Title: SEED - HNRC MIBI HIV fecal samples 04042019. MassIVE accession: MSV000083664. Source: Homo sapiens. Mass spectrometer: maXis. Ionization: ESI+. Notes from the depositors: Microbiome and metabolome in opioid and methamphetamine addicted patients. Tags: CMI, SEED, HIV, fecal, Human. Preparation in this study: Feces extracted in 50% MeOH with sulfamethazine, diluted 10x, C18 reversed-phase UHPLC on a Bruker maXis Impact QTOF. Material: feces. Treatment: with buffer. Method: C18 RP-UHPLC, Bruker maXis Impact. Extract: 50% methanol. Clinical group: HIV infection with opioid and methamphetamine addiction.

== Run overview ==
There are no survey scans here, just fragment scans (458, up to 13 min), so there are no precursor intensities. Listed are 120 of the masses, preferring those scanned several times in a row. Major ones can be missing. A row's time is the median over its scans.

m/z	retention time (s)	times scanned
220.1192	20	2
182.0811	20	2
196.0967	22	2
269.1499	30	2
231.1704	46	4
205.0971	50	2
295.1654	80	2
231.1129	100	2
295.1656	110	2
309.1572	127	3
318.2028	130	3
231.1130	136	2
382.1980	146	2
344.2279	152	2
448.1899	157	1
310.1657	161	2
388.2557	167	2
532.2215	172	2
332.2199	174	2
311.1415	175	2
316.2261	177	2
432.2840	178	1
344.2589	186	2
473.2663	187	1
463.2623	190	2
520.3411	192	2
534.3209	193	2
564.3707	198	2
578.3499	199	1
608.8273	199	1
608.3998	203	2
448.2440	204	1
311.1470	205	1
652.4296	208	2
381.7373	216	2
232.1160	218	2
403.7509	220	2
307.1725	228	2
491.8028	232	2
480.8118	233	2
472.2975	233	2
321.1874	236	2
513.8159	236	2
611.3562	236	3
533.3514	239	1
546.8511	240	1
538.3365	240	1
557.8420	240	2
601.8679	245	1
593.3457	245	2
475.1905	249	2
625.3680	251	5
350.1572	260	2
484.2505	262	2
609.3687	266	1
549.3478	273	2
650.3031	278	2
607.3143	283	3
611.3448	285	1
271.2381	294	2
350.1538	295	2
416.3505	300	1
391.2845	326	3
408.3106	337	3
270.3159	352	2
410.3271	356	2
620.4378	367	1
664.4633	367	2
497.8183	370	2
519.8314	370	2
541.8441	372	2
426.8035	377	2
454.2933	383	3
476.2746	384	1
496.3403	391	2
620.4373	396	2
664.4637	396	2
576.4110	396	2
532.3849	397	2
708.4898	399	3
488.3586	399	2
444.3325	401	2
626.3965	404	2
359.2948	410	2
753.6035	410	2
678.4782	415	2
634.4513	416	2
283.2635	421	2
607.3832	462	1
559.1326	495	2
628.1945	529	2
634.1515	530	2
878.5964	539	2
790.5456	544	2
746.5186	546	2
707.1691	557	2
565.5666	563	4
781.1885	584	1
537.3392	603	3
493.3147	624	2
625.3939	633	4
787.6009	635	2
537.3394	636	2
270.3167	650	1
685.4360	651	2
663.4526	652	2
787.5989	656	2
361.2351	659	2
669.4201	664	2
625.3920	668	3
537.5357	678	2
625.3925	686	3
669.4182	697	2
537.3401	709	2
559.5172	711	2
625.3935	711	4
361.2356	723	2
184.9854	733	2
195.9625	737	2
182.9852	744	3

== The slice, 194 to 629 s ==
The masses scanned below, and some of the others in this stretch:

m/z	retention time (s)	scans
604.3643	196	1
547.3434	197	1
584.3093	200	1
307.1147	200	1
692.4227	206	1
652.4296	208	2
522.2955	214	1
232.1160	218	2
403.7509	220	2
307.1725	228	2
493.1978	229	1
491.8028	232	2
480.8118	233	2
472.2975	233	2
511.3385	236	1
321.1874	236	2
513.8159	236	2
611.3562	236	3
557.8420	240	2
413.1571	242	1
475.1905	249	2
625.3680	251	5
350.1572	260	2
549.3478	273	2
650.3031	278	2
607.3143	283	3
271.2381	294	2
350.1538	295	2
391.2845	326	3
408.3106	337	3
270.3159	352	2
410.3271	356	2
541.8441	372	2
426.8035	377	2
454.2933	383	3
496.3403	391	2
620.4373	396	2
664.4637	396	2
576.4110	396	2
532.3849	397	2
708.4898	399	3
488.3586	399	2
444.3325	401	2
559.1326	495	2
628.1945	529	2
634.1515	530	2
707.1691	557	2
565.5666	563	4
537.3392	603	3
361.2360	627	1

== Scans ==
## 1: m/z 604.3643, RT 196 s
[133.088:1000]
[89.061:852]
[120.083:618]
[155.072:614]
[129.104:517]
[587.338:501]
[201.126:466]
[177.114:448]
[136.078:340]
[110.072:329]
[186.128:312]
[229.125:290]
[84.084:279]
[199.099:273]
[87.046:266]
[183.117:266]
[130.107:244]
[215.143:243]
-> Losses from the precursor: NH3 to 587.338.

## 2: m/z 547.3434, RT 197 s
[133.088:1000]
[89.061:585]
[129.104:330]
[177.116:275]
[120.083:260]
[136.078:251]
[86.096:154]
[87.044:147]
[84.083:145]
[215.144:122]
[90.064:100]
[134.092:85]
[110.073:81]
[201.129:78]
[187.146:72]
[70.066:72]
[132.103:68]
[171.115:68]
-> By mass alone: 87.044 C4H7O2+, 86.096 C5H12N+.

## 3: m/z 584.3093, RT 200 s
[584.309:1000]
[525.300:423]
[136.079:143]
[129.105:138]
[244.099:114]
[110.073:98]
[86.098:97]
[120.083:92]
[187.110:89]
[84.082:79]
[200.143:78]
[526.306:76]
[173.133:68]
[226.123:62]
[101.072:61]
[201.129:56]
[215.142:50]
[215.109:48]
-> By mass alone: 173.133 C13H17+.

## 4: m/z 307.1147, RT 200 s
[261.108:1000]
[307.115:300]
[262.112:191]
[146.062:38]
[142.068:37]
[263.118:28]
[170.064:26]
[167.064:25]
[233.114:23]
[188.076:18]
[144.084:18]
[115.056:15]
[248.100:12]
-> Losses from the precursor: CH2O2 to 261.108. Formula candidates: C12H23N2O3S2+ 0.33.

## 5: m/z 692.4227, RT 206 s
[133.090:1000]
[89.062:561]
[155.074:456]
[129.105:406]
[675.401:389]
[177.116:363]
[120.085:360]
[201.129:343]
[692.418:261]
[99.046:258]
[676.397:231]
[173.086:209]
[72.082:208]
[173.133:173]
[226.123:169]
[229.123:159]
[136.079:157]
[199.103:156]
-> By mass alone: 173.133 C13H17+.

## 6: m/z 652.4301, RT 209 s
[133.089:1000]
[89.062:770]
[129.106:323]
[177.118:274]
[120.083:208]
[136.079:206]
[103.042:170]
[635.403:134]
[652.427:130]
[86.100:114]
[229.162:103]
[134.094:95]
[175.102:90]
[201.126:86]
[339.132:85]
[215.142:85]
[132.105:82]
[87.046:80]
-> Best ion formula, uncertain: C36H59N3NaO6+. Much of the strong signal is not assigned to this ion.

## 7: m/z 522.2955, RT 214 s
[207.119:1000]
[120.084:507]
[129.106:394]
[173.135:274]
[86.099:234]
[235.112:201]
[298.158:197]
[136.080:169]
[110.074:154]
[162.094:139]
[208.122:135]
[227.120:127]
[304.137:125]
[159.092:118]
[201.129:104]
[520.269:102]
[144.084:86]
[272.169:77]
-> By mass alone: 159.092 C10H11N2+.

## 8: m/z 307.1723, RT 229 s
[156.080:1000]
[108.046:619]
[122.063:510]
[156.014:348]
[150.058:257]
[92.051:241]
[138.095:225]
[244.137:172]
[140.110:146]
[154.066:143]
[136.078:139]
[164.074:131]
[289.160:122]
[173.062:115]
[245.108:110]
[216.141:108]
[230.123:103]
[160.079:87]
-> Losses from the precursor: H2O to 289.160.

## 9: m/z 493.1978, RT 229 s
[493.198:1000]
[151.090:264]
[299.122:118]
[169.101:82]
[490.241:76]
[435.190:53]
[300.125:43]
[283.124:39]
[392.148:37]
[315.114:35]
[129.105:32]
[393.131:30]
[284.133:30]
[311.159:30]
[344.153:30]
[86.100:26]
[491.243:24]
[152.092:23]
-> By mass alone: 169.101 C13H13+.

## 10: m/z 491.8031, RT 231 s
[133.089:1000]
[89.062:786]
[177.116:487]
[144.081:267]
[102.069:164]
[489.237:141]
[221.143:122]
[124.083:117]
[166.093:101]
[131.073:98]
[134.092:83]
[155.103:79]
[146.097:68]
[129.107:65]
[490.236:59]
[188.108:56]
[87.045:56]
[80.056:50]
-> By mass alone: 146.097 C10H12N+, 144.081 C10H10N+.

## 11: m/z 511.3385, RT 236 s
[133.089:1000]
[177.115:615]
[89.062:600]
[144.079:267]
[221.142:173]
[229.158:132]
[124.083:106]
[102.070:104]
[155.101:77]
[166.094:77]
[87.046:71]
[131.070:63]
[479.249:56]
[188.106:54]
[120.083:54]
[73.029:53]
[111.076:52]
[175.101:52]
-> By mass alone: 73.029 C3H5O2+.

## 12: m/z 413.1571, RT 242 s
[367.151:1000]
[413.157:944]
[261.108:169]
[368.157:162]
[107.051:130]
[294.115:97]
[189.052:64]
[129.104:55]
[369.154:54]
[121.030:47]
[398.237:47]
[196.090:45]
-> Best ion formula, uncertain: C21H26NaO7+.
Peak formulas, by exact mass: 413.157 C21H26NaO7+ (precursor); 367.151 C20H24NaO5+; 189.052 C9H10NaO3+

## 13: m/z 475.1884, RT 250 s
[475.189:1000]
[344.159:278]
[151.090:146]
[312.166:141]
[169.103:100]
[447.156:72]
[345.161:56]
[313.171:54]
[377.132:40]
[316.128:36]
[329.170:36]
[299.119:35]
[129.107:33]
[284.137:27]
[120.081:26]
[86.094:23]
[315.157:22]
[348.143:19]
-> Losses from the precursor: C2H4 to 447.156. By mass alone: 120.081 C8H10N+.

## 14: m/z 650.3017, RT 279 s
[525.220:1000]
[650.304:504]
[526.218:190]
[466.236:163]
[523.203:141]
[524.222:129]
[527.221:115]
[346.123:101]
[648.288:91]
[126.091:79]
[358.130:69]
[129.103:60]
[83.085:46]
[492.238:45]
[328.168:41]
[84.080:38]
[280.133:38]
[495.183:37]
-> By mass alone: 126.091 C7H12NO+. Formula candidates: C42H40N3O4+ 0.09.

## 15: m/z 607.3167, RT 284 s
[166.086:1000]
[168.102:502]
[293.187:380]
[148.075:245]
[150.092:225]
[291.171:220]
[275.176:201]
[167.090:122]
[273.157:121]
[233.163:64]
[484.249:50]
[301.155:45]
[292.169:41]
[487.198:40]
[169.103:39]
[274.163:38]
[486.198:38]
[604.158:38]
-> Best ion formula, uncertain: C33H43N4O7+. Likely class: Tetrapyrroles and derivatives.
Peak formulas, by exact mass: 484.249 C31H34NO4+; 301.155 C17H21N2O3+; 293.187 C19H23N3+•; 292.169 C20H22NO+; 291.171 C16H23N2O3+; 233.163 C14H21N2O+; 168.102 C9H14NO2+; 166.086 C9H12NO2+; 150.092 C9H12NO+; 148.075 C9H10NO+

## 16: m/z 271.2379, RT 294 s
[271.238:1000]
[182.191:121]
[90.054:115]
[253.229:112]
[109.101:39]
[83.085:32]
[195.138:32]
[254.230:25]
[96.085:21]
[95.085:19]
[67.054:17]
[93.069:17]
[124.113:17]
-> Best ion formula, uncertain: C15H31N2O2+. A better scan would help confirm this.
Structure candidates for C15H30N2O2 [M+H]+, most likely first: 2-[dodecanimidoyl(methyl)amino]acetic acid, CCCCCCCCCCCC(=N)N(C)CC(=O)O: 15%; something else: 85%
Peak formulas, by exact mass: 271.238 C15H31N2O2+ (precursor); 182.191 C12H24N+; 109.101 C8H13+; 95.085 C7H11+; 93.069 C7H9+; 90.054 C3H8NO2+; 83.085 C6H11+; 67.054 C5H7+

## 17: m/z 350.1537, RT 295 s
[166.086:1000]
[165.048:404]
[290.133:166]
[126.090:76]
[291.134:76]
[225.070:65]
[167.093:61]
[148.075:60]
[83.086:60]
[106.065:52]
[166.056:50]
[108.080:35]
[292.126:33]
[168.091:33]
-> Formula candidates: C17H24N3O3S+ 0.82. The first would be C17H23N3O3S as [M+H]+. If C17H24N3O3S+: peaks explained: 225.070 C10H13N2O2S+, 166.086 C9H12NO2+, 165.048 C8H9N2S+, 148.075 C9H10NO+, 126.090 C7H12NO+, 106.065 C7H8N+, 83.086 C6H11+.

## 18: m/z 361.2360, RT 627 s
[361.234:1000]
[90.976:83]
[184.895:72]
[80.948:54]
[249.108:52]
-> Best ion formula, uncertain: C20H34NaO4+. A better scan would help confirm this.

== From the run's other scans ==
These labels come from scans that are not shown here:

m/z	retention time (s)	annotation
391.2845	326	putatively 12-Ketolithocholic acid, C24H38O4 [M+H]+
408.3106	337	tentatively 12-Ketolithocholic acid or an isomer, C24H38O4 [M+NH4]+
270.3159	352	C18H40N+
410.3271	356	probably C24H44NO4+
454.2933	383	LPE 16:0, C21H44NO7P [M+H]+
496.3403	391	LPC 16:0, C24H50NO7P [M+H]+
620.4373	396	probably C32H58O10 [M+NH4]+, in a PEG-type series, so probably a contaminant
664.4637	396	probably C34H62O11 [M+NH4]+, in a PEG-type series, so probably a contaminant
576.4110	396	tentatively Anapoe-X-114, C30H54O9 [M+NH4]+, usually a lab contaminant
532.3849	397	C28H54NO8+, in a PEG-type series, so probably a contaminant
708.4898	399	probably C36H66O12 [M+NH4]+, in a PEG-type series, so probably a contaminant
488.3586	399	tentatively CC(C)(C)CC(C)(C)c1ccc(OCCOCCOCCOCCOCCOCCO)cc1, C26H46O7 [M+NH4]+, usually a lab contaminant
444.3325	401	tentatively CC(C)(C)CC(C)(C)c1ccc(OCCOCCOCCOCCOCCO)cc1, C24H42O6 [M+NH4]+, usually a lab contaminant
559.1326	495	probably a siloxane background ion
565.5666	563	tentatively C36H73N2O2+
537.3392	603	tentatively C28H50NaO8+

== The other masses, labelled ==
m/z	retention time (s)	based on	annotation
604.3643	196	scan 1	unlabelled
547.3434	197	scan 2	unlabelled
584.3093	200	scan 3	unlabelled
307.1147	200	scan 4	unlabelled
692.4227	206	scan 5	unlabelled
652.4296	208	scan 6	tentatively C36H59N3NaO6+ (the spectrum may be mixed)
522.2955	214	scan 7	unlabelled
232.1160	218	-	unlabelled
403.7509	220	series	probably an ethoxylated polymer, in a series 44.026 Da apart in neutral mass
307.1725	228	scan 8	unlabelled
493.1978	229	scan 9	unlabelled
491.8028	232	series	probably an ethoxylated polymer, in a series 44.026 Da apart in neutral mass
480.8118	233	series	probably an ethoxylated polymer, in a series 44.026 Da apart in neutral mass
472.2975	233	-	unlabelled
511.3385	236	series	probably an ethoxylated polymer, in a series 44.026 Da apart in neutral mass
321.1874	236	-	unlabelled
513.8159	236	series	probably an ethoxylated polymer, in a series 44.026 Da apart in neutral mass
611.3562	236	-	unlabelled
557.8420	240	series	probably an ethoxylated polymer, in a series 44.026 Da apart in neutral mass
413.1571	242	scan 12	tentatively C21H26NaO7+
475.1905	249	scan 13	unlabelled
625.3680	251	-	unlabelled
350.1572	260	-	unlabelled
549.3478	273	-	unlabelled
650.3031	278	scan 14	unlabelled
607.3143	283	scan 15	tentatively C33H43N4O7+
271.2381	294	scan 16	tentatively C15H31N2O2+
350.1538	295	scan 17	unlabelled
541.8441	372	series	probably an ethoxylated polymer, in a series 44.026 Da apart in neutral mass
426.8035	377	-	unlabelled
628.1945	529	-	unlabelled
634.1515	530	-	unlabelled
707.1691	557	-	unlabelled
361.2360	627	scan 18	tentatively C20H34NaO4+